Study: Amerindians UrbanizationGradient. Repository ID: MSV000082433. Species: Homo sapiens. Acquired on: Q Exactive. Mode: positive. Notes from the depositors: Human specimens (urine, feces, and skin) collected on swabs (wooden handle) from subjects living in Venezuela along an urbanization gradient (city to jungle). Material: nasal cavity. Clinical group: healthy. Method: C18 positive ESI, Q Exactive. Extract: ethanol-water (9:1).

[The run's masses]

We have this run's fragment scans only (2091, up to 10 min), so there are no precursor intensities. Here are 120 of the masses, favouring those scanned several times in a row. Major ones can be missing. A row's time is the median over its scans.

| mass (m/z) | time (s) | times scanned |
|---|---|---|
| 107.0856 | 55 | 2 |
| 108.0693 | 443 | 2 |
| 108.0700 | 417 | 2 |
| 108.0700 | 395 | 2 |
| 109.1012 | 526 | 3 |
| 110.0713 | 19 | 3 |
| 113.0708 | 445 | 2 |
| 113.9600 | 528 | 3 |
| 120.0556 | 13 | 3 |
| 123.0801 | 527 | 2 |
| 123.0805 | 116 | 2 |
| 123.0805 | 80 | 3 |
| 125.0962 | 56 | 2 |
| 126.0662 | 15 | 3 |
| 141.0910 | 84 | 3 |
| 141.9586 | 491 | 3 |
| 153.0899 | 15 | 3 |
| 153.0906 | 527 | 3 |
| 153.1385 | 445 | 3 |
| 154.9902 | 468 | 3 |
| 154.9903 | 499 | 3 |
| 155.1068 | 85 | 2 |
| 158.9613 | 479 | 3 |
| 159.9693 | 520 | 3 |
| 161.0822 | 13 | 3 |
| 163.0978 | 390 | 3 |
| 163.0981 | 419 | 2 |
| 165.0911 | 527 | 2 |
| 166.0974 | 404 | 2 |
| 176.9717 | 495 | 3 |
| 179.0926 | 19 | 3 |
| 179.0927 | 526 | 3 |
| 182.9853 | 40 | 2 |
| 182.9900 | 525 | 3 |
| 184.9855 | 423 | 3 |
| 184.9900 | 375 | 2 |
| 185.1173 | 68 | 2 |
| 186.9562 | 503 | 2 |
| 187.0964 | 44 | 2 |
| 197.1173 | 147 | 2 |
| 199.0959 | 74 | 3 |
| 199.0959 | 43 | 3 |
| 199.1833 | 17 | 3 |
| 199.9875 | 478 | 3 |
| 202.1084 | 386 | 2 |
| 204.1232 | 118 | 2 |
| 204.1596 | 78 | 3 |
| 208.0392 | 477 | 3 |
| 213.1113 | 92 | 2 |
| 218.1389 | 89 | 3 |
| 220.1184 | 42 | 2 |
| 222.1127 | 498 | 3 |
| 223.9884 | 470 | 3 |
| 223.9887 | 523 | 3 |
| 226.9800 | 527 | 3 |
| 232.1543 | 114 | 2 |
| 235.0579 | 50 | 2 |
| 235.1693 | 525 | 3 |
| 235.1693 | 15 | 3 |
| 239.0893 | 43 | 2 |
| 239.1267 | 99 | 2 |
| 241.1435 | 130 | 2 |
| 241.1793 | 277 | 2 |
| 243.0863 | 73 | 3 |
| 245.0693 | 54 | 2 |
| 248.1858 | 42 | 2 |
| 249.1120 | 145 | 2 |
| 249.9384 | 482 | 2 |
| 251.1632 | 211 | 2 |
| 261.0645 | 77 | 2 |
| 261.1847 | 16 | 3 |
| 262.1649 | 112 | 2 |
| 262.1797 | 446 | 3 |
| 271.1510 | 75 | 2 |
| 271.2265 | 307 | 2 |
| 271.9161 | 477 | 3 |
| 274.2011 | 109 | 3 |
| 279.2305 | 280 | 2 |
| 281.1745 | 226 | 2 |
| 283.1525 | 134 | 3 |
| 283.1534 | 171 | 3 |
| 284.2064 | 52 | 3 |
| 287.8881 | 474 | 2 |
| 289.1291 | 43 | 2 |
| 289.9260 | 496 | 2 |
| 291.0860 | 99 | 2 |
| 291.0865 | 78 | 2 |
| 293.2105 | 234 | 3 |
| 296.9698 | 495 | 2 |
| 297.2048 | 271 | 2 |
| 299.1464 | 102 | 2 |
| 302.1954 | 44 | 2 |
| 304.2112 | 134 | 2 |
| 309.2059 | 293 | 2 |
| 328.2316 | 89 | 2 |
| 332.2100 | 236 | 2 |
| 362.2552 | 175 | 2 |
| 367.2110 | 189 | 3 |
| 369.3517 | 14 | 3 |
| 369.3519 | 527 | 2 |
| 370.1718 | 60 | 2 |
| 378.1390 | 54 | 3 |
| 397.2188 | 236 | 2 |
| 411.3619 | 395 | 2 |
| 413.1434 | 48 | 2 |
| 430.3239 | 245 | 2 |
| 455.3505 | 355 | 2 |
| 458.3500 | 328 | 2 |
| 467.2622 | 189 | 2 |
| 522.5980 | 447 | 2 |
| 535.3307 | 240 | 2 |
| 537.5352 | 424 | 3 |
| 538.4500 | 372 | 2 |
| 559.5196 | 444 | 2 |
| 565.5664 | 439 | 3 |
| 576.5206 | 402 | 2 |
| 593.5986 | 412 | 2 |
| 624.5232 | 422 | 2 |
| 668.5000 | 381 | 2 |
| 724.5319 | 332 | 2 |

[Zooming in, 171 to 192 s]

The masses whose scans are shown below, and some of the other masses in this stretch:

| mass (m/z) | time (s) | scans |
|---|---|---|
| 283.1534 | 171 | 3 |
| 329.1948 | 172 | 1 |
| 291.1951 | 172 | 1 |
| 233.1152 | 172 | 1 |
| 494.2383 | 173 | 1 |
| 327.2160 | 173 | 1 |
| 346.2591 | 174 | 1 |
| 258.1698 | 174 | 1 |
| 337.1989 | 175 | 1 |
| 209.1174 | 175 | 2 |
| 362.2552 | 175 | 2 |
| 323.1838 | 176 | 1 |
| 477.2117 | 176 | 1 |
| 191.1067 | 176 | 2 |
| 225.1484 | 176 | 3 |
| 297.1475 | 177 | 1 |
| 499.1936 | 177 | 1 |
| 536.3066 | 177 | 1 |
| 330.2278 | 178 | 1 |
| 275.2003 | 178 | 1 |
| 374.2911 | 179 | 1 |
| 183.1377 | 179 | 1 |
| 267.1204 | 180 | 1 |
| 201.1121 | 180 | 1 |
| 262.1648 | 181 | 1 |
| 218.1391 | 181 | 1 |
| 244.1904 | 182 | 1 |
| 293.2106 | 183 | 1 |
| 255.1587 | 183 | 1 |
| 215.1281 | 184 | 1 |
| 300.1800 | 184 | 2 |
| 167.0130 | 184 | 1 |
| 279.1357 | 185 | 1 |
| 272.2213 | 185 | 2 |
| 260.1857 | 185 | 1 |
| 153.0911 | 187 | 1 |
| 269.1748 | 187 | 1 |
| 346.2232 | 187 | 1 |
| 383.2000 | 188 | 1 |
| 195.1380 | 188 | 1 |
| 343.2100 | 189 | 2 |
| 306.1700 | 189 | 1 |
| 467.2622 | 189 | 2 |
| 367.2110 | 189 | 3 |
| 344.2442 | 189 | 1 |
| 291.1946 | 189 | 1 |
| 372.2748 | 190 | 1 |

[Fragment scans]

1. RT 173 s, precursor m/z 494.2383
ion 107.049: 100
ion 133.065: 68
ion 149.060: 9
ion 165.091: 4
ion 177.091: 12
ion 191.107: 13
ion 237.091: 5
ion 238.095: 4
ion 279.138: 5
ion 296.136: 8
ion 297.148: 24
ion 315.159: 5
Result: Level 2: 1,7-bis(4-hydroxyphenyl)-5-[(2R,3R,4S,5S,6R)-3,4,5-trihydroxy-6-(hydroxymethyl)oxan-2-yl]oxyheptan-3-one | C25H32O9 | [M+NH4]+ | O=C(CCc1ccc(O)cc1)CC(CCc1ccc(O)cc1)OC1OC(CO)C(O)C(O)C1O Isomers are not excluded.
Peak assignments:
- 315.159 C19H23O4+
- 297.148 C19H21O3+
- 191.107 C12H15O2+
- 177.091 C11H13O2+
- 165.091 C10H13O2+
- 149.060 C9H9O2+
- 133.065 C9H9O+
- 107.049 C7H7O+

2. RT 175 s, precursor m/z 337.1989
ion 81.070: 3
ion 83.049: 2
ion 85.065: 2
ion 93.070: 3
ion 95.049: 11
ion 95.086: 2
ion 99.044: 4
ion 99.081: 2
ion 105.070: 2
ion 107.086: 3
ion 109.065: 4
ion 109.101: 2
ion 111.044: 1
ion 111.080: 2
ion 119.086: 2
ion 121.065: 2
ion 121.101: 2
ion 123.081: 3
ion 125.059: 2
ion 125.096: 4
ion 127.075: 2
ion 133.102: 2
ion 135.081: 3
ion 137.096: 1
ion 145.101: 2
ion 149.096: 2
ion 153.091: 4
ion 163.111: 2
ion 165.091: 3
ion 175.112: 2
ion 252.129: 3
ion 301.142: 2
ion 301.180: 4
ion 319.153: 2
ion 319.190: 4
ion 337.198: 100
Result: Composition C17H30NaO5+; not identified further. This ion alone may not settle the call.
Peak assignments:
- 337.198 C17H30NaO5+ (precursor)
- 175.112 C12H15O+
- 165.091 C10H13O2+
- 163.111 C11H15O+
- 153.091 C9H13O2+
- 149.096 C10H13O+
- 145.101 C11H13+
- 137.096 C9H13O+
- 135.081 C9H11O+
- 127.075 C7H11O2+
- 125.059 C7H9O2+
- 121.065 C8H9O+
- 119.086 C9H11+
- 111.080 C7H11O+
- 111.044 C6H7O2+
- 109.101 C8H13+
- 109.065 C7H9O+
- 107.086 C8H11+
- 105.070 C8H9+
- 99.081 C6H11O+
- 99.044 C5H7O2+
- 95.086 C7H11+
- 95.049 C6H7O+
- 93.070 C7H9+
- 85.065 C5H9O+
- 83.049 C5H7O+
- 81.070 C6H9+

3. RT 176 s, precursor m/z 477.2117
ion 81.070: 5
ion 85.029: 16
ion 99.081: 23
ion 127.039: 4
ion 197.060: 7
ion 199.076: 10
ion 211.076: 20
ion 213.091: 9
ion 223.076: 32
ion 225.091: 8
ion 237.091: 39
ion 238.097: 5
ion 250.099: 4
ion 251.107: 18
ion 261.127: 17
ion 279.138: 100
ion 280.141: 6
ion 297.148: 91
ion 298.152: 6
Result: C25H33O9+; most likely C25H32O9 as [M+H]+. No structure assigned.
Peak assignments:
- 297.148 C19H21O3+
- 279.138 C19H19O2+
- 261.127 C19H17O+
- 251.107 C17H15O2+
- 237.091 C16H13O2+
- 225.091 C15H13O2+
- 223.076 C15H11O2+
- 213.091 C14H13O2+
- 211.076 C14H11O2+
- 199.076 C13H11O2+
- 197.060 C13H9O2+
- 127.039 C6H7O3+
- 99.081 C6H11O+
- 85.029 C4H5O2+
- 81.070 C6H9+

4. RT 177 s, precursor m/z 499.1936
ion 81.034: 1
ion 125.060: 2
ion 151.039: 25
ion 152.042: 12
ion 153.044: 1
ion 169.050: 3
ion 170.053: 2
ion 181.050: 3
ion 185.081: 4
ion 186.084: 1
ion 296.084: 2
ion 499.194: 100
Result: Appears at about the same time as scan 1, and the two masses fit one molecule, C25H32O9, as [M+NH4]+ there and [M+Na]+ here. The ion is then C25H32NaO9+.
Peak assignments:
- 499.194 C25H32NaO9+ (precursor)
- 185.081 C9H13O4+
- 181.050 C9H9O4+
- 169.050 C8H9O4+
- 151.039 C8H7O3+
- 125.060 C7H9O2+
- 81.034 C5H5O+

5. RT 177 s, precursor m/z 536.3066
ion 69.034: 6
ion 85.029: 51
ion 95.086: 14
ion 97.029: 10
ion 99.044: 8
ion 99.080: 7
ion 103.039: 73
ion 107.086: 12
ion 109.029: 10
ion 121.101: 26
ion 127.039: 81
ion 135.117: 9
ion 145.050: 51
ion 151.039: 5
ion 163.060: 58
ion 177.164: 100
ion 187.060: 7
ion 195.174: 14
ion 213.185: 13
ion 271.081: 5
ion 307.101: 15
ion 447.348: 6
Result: C25H46NO11+; most likely C25H42O11 as [M+NH4]+. No structure assigned.
Peak assignments:
- 271.081 C12H15O7+
- 213.185 C13H25O2+
- 195.174 C13H23O+
- 187.060 C8H11O5+
- 177.164 C13H21+
- 163.060 C6H11O5+
- 151.039 C8H7O3+
- 145.050 C6H9O4+
- 135.117 C10H15+
- 127.039 C6H7O3+
- 109.029 C6H5O2+
- 107.086 C8H11+
- 103.039 C4H7O3+
- 99.080 C6H11O+
- 99.044 C5H7O2+
- 97.029 C5H5O2+
- 95.086 C7H11+
- 85.029 C4H5O2+
- 69.034 C4H5O+

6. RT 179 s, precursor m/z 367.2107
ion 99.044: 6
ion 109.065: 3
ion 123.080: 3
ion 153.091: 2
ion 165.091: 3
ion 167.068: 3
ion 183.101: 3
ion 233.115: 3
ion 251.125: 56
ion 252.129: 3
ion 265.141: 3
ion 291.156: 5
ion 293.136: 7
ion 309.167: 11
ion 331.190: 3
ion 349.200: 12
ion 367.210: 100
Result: Likely magnesium adduct ion: MgC16H36O5Cl+.

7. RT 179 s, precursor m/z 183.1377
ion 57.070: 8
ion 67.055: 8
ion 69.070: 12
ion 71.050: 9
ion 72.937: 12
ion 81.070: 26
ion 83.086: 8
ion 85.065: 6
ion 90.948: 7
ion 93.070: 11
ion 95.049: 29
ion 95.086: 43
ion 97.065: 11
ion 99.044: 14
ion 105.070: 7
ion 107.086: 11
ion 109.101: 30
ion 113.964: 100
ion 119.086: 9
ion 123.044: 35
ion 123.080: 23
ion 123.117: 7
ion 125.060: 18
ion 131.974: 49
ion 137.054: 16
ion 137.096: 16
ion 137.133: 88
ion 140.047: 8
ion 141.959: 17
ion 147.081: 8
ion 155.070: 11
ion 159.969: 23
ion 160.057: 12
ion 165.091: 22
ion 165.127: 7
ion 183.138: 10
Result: C11H19O2+; most likely C11H18O2 as [M+H]+. No structure assigned.
Peak assignments:
- 183.138 C11H19O2+ (precursor)
- 165.127 C11H17O+ (H2O lost)
- 137.133 C10H17+ (CH2O2 lost)
- 137.096 C9H13O+ (C2H6O lost)
- 125.060 C7H9O2+ (C4H10 lost)
- 123.117 C9H15+ (C2H4O2 lost)
- 119.086 C9H11+
- 109.101 C8H13+ (C3H6O2 lost)
- 107.086 C8H11+ (C3H8O2 lost)
- 105.070 C8H9+
- 99.044 C5H7O2+ (C6H12 lost)
- 97.065 C6H9O+ (C5H10O lost)
- 95.086 C7H11+ (C4H8O2 lost)
- 95.049 C6H7O+ (C5H12O lost)
- 93.070 C7H9+ (C4H10O2 lost)
- 85.065 C5H9O+ (C6H10O lost)
- 83.086 C6H11+
- 81.070 C6H9+
- 71.050 C4H7O+
- 69.070 C5H9+
- 67.055 C5H7+
- 57.070 C4H9+

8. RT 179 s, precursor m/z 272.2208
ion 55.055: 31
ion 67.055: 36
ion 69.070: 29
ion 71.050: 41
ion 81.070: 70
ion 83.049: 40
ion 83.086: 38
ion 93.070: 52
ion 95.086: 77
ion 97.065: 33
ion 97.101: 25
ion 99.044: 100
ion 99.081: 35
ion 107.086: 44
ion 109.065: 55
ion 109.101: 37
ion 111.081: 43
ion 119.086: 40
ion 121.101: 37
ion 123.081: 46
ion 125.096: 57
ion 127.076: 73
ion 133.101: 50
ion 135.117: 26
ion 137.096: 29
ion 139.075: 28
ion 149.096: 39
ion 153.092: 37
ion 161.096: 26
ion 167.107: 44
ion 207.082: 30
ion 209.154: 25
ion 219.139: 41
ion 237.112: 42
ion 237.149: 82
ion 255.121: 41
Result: Ion formula probably C15H30NO3+.
Peak assignments:
- 209.154 C13H21O2+
- 149.096 C10H13O+
- 139.075 C8H11O2+
- 137.096 C9H13O+
- 135.117 C10H15+
- 127.076 C7H11O2+
- 119.086 C9H11+
- 111.081 C7H11O+
- 109.101 C8H13+
- 109.065 C7H9O+
- 107.086 C8H11+
- 99.081 C6H11O+
- 99.044 C5H7O2+
- 97.101 C7H13+
- 97.065 C6H9O+
- 95.086 C7H11+
- 93.070 C7H9+
- 83.086 C6H11+
- 83.049 C5H7O+
- 81.070 C6H9+
- 71.050 C4H7O+
- 69.070 C5H9+
- 67.055 C5H7+
- 55.055 C4H7+

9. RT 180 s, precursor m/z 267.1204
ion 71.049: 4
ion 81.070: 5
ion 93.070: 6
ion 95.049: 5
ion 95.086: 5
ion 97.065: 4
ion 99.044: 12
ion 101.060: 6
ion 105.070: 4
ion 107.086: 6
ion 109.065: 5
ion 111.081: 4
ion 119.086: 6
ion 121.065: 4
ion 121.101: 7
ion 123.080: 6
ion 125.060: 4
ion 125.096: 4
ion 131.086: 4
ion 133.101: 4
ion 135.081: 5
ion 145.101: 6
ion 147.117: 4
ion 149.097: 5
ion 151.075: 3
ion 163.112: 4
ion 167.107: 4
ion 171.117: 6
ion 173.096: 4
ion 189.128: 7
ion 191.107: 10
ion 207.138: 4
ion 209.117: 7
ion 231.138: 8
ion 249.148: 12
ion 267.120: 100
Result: C12H20NaO5+; most likely C12H20O5 as [M+Na]+. No structure assigned.
Peak assignments:
- 267.120 C12H20NaO5+ (precursor)
- 209.117 C12H17O3+
- 191.107 C12H15O2+
- 173.096 C12H13O+
- 167.107 C10H15O2+
- 163.112 C11H15O+
- 151.075 C9H11O2+
- 149.097 C10H13O+
- 147.117 C11H15+
- 145.101 C11H13+
- 135.081 C9H11O+
- 131.086 C10H11+
- 125.060 C7H9O2+
- 121.065 C8H9O+
- 119.086 C9H11+
- 111.081 C7H11O+
- 109.065 C7H9O+
- 107.086 C8H11+
- 105.070 C8H9+
- 101.060 C5H9O2+
- 99.044 C5H7O2+
- 97.065 C6H9O+
- 95.086 C7H11+
- 95.049 C6H7O+
- 93.070 C7H9+
- 81.070 C6H9+
- 71.049 C4H7O+

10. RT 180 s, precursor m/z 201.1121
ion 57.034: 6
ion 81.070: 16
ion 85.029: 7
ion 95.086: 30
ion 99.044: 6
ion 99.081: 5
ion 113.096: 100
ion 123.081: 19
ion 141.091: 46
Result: C10H17O4+; most likely C10H16O4 as [M+H]+. No structure assigned.
Peak assignments:
- 141.091 C8H13O2+ (C2H4O2 lost)
- 113.096 C7H13O+ (C3H4O3 lost)
- 99.081 C6H11O+
- 99.044 C5H7O2+
- 95.086 C7H11+
- 85.029 C4H5O2+
- 81.070 C6H9+
- 57.034 C3H5O+

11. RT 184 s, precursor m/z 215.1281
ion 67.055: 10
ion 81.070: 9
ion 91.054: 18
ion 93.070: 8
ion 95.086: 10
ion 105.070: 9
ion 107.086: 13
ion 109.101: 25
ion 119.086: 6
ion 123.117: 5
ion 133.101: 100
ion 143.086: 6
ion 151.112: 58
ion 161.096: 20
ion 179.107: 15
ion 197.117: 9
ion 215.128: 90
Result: Tentatively the lipid FA 11:2;O2 (C11H18O4, [M+H]+).
Peak assignments:
- 215.128 C11H19O4+ (precursor)
- 197.117 C11H17O3+ (H2O lost)
- 179.107 C11H15O2+ (2 H2O lost)
- 161.096 C11H13O+ (3 H2O lost)
- 151.112 C10H15O+ (CH2O2 + H2O lost)
- 143.086 C11H11+
- 123.117 C9H15+ (C2H4O4 lost)
- 119.086 C9H11+
- 109.101 C8H13+
- 107.086 C8H11+
- 105.070 C8H9+
- 95.086 C7H11+
- 93.070 C7H9+
- 91.054 C7H7+
- 81.070 C6H9+
- 67.055 C5H7+

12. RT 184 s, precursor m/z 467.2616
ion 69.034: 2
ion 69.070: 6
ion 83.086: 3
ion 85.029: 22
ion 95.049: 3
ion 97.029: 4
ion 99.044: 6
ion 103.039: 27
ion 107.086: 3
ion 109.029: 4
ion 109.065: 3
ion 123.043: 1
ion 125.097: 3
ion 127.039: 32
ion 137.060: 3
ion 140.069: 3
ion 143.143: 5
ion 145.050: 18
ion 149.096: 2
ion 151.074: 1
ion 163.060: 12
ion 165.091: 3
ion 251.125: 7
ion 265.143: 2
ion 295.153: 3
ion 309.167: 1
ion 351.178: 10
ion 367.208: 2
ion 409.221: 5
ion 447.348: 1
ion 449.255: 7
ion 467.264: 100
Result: C23H40NaO8+; most likely C23H40O8 as [M+Na]+. No structure assigned. A better scan would help confirm this.
Peak assignments:
- 467.264 C23H40NaO8+ (precursor)
- 367.208 C18H32NaO6+
- 351.178 C17H28NaO6+
- 309.167 C15H26NaO5+
- 265.143 C15H21O4+
- 251.125 C12H20NaO4+
- 165.091 C10H13O2+
- 163.060 C6H11O5+
- 149.096 C10H13O+
- 145.050 C6H9O4+
- 143.143 C9H19O+
- 137.060 C8H9O2+
- 127.039 C6H7O3+
- 109.065 C7H9O+
- 109.029 C6H5O2+
- 107.086 C8H11+
- 103.039 C4H7O3+
- 99.044 C5H7O2+
- 97.029 C5H5O2+
- 95.049 C6H7O+
- 85.029 C4H5O2+
- 83.086 C6H11+
- 69.070 C5H9+
- 69.034 C4H5O+

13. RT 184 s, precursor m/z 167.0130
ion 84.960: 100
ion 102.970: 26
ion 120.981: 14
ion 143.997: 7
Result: Reads as inorganic or metal-containing ion.

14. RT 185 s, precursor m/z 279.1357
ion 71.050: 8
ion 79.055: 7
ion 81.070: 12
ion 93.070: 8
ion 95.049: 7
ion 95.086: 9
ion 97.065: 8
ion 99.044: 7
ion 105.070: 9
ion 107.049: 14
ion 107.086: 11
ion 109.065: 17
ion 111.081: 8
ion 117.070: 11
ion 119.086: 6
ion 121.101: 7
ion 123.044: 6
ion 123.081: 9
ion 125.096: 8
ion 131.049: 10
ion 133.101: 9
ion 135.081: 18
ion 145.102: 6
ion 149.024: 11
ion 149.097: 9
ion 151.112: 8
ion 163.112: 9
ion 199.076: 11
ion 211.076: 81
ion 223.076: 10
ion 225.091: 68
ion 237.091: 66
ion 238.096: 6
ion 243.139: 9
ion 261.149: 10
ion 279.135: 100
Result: Small ions: 151.112 C10H15O+, 149.097 C10H13O+, 145.102 C11H13+, 135.081 C9H11O+, 123.044 C7H7O2+, 119.086 C9H11+, 117.070 C9H9+, 111.081 C7H11O+, 109.065 C7H9O+, 107.086 C8H11+, 107.049 C7H7O+, 105.070 C8H9+, 97.065 C6H9O+, 95.086 C7H11+, 95.049 C6H7O+, 93.070 C7H9+, 81.070 C6H9+, 79.055 C6H7+, 71.050 C4H7O+. No formula scored well. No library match.

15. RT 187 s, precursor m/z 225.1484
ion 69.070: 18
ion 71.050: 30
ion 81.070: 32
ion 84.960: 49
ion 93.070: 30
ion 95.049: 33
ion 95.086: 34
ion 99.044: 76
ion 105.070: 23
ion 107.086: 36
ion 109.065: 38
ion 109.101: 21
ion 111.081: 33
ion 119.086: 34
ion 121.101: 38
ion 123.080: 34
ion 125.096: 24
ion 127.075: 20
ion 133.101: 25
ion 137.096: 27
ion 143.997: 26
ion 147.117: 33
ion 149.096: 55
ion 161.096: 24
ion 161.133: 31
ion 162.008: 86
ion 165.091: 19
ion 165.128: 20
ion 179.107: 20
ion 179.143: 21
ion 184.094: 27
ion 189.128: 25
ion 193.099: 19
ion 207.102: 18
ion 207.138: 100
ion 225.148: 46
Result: C13H21O3+; most likely C13H20O3 as [M+H]+. No structure assigned.
Peak assignments:
- 225.148 C13H21O3+ (precursor)
- 207.138 C13H19O2+ (H2O lost)
- 189.128 C13H17O+ (2 H2O lost)
- 179.143 C12H19O+ (CH2O2 lost)
- 179.107 C11H15O2+ (C2H6O lost)
- 165.128 C11H17O+ (C2H4O2 lost)
- 165.091 C10H13O2+ (C3H8O lost)
- 161.133 C12H17+ (CH2O2 + H2O lost)
- 161.096 C11H13O+
- 149.096 C10H13O+ (C3H8O2 lost)
- 147.117 C11H15+ (C2H6O3 lost)
- 137.096 C9H13O+ (C4H8O2 lost)
- 127.075 C7H11O2+ (C6H10O lost)
- 119.086 C9H11+
- 111.081 C7H11O+
- 109.101 C8H13+
- 109.065 C7H9O+
- 107.086 C8H11+
- 105.070 C8H9+
- 99.044 C5H7O2+
- 95.086 C7H11+
- 95.049 C6H7O+
- 93.070 C7H9+
- 81.070 C6H9+
- 71.050 C4H7O+
- 69.070 C5H9+

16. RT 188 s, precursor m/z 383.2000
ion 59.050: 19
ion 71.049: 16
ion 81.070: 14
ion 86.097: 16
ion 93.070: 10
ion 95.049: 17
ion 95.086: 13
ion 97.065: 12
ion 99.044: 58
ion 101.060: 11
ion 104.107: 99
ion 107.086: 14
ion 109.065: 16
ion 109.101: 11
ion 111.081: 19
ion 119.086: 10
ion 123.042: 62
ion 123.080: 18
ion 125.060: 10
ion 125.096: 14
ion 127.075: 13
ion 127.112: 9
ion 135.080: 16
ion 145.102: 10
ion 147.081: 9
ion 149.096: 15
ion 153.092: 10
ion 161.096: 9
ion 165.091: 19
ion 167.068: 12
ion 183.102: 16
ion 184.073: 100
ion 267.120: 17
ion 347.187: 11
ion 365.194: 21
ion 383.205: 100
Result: Small ions: 153.092 C9H13O2+, 149.096 C10H13O+, 145.102 C11H13+, 127.112 C8H15O+, 127.075 C7H11O2+, 125.060 C7H9O2+, 119.086 C9H11+, 111.081 C7H11O+, 109.101 C8H13+, 109.065 C7H9O+, 107.086 C8H11+, 104.107 C5H14NO+, 101.060 C5H9O2+, 99.044 C5H7O2+, 97.065 C6H9O+, 95.086 C7H11+, 95.049 C6H7O+, 93.070 C7H9+, 86.097 C5H12N+, 81.070 C6H9+, 71.049 C4H7O+, 59.050 C3H7O+. Often a marker: 104.107 (choline); isomers are possible. No formula scored well. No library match.

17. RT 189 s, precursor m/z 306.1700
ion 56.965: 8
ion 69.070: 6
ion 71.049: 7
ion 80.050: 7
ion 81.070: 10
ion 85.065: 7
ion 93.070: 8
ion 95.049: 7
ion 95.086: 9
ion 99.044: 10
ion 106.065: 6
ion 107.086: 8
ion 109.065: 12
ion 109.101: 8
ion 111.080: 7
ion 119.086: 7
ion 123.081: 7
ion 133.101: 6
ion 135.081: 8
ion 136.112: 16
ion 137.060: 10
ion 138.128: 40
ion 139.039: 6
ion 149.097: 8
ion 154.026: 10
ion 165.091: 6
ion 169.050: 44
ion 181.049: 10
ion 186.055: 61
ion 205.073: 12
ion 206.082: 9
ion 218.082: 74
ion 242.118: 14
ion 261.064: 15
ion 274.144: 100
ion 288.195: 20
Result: Composition C17H24NO4+; not identified further.
Peak assignments:
- 274.144 C16H20NO3+ (CH4O lost)
- 242.118 C15H16NO2+
- 218.082 C12H12NO3+ (C5H12O lost)
- 206.082 C11H12NO3+
- 205.073 C11H11NO3+•
- 181.049 C9H9O4+
- 169.050 C8H9O4+
- 165.091 C10H13O2+
- 149.097 C10H13O+
- 139.039 C7H7O3+
- 138.128 C9H16N+
- 137.060 C8H9O2+
- 136.112 C9H14N+
- 135.081 C9H11O+
- 119.086 C9H11+
- 111.080 C7H11O+
- 109.101 C8H13+
- 109.065 C7H9O+
- 107.086 C8H11+
- 106.065 C7H8N+
- 99.044 C5H7O2+
- 95.086 C7H11+
- 95.049 C6H7O+
- 93.070 C7H9+
- 85.065 C5H9O+
- 81.070 C6H9+
- 80.050 C5H6N+
- 71.049 C4H7O+
- 69.070 C5H9+

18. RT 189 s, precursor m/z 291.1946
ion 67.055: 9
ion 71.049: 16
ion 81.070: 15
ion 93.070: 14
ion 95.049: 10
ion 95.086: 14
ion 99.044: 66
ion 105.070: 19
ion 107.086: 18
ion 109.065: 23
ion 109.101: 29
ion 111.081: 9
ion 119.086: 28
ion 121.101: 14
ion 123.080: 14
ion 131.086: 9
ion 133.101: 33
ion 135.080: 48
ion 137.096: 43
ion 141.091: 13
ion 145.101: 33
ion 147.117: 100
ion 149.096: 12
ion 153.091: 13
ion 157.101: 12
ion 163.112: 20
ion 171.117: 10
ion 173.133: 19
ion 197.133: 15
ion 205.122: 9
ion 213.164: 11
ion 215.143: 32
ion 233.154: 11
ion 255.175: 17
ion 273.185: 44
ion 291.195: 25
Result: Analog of androstanedione (CC12CCC3C(CCC4CC(=O)CCC43C)C1CCC2=O); mass difference +1.9793, +O -CH2. Ion C18H27O3+, neutral C18H26O3. The formula is firmer than the structure.
Peak assignments:
- 291.195 C18H27O3+ (precursor)
- 273.185 C18H25O2+ (H2O lost)
- 255.175 C18H23O+ (2 H2O lost)
- 233.154 C15H21O2+ (C3H6O lost)
- 215.143 C15H19O+ (C3H8O2 lost)
- 213.164 C16H21+ (C2H6O3 lost)
- 197.133 C15H17+
- 173.133 C13H17+
- 171.117 C13H15+
- 163.112 C11H15O+
- 157.101 C12H13+
- 149.096 C10H13O+
- 147.117 C11H15+
- 145.101 C11H13+
- 137.096 C9H13O+
- 135.080 C9H11O+
- 131.086 C10H11+
- 119.086 C9H11+
- 111.081 C7H11O+
- 109.101 C8H13+
- 109.065 C7H9O+
- 107.086 C8H11+
- 105.070 C8H9+
- 99.044 C5H7O2+
- 95.086 C7H11+
- 95.049 C6H7O+
- 93.070 C7H9+
- 81.070 C6H9+
- 71.049 C4H7O+

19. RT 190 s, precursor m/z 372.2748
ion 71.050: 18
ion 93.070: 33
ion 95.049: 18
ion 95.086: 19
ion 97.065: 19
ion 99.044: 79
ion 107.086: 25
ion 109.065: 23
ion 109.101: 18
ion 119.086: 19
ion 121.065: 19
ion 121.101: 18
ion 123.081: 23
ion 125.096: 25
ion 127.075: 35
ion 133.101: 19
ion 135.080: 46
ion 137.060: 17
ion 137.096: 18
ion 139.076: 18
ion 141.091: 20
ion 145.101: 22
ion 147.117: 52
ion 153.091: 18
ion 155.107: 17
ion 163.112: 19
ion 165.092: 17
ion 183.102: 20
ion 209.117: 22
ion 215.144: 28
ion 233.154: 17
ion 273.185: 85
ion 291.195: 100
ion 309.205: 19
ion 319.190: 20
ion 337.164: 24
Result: C20H38NO5+; most likely C20H34O5 as [M+NH4]+. No structure assigned. A better scan would help confirm this.
Peak assignments:
- 309.205 C18H29O4+
- 291.195 C18H27O3+
- 273.185 C18H25O2+
- 183.102 C10H15O3+
- 165.092 C10H13O2+
- 163.112 C11H15O+
- 155.107 C9H15O2+
- 153.091 C9H13O2+
- 147.117 C11H15+
- 145.101 C11H13+
- 141.091 C8H13O2+
- 139.076 C8H11O2+
- 137.096 C9H13O+
- 137.060 C8H9O2+
- 135.080 C9H11O+
- 127.075 C7H11O2+
- 121.065 C8H9O+
- 119.086 C9H11+
- 109.101 C8H13+
- 109.065 C7H9O+
- 107.086 C8H11+
- 99.044 C5H7O2+
- 97.065 C6H9O+
- 95.086 C7H11+
- 95.049 C6H7O+
- 93.070 C7H9+
- 71.050 C4H7O+

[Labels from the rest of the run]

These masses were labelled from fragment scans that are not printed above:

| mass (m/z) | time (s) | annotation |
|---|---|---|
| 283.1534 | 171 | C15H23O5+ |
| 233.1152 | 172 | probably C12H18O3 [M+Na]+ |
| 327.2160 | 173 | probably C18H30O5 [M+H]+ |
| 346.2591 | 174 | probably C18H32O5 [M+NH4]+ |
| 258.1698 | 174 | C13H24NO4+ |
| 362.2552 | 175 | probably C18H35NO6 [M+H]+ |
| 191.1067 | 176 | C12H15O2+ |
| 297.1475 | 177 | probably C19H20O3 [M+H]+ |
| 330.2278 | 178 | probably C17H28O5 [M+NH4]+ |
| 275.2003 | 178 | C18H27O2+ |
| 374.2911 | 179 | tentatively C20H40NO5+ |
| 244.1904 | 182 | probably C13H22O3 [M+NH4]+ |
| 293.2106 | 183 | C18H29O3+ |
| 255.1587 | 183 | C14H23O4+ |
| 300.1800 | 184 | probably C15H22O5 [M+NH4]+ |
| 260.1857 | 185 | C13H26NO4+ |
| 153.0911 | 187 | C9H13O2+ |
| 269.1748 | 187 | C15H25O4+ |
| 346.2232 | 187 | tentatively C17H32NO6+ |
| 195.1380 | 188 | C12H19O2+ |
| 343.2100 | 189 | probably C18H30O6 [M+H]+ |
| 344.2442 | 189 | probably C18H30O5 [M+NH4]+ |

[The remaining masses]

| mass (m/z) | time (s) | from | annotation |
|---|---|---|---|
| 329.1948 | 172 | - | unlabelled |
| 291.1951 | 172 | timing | probably [M+H-2H2O]+ of the molecule that gives 327.2160 (C18H30O5) |
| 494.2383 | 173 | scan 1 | putatively 1,7-bis(4-hydroxyphenyl)-5-[(2R,3R,4S,5S,6R)-3,4,5-trihydroxy-6-(hydroxymethyl)oxan-2-yl]oxyheptan-3-one or an isomer, C25H32O9 [M+NH4]+ |
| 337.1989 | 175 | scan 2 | probably C17H30NaO5+ |
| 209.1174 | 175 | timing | probably [M+H-2H2O]+ of the molecule that gives 267.1204 (C12H20O5) |
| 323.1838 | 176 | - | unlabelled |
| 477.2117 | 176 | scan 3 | probably C25H32O9 [M+H]+ |
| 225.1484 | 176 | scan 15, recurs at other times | probably C13H20O3 [M+H]+ (perhaps background, or a peak's tail) |
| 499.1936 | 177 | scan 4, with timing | probably [M+Na]+ of the molecule that gives 494.2383 (C25H32O9) |
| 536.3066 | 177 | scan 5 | probably C25H42O11 [M+NH4]+ |
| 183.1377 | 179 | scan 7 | probably C11H18O2 [M+H]+ |
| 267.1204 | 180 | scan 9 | probably C12H20O5 [M+Na]+ |
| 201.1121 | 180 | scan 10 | probably C10H16O4 [M+H]+ |
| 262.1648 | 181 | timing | probably [M+NH4]+ of the molecule that gives 267.1204 (C12H20O5) |
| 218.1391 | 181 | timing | probably [M+NH4]+ of the molecule that gives 201.1121 (C10H16O4) |
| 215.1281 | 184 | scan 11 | tentatively FA 11:2;O2, C11H18O4 [M+H]+ |
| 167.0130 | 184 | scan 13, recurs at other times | probably an inorganic or metal-containing ion (perhaps background, or a peak's tail) |
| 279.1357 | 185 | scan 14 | unlabelled |
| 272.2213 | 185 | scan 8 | tentatively C15H30NO3+ |
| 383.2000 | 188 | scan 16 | unlabelled |
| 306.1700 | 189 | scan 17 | C17H24NO4+ |
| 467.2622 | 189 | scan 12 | probably C23H40O8 [M+Na]+ |
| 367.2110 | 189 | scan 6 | probably a magnesium adduct ion |
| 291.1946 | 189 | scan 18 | C18H27O3+ |
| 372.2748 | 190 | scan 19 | probably C20H34O5 [M+NH4]+ |

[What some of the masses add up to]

- At 173 s, 2 masses probably come from one molecule, putatively 1,7-bis(4-hydroxyphenyl)-5-[(2R,3R,4S,5S,6R)-3,4,5-trihydroxy-6-(hydroxymethyl)oxan-2-yl]oxyheptan-3-one or an isomer (C25H32O9): 494.2383 [M+NH4]+ and 499.1936 [M+Na]+.
- At 173 s, 2 masses probably come from one molecule, C18H30O5: 327.2160 [M+H]+ and 291.1951 [M+H-2H2O]+.
- At 180 s, 3 masses probably come from one molecule, C12H20O5: 267.1204 [M+Na]+, 262.1648 [M+NH4]+ and 209.1174 [M+H-2H2O]+.
- At 180 s, 2 masses probably come from one molecule, C10H16O4: 201.1121 [M+H]+ and 218.1391 [M+NH4]+.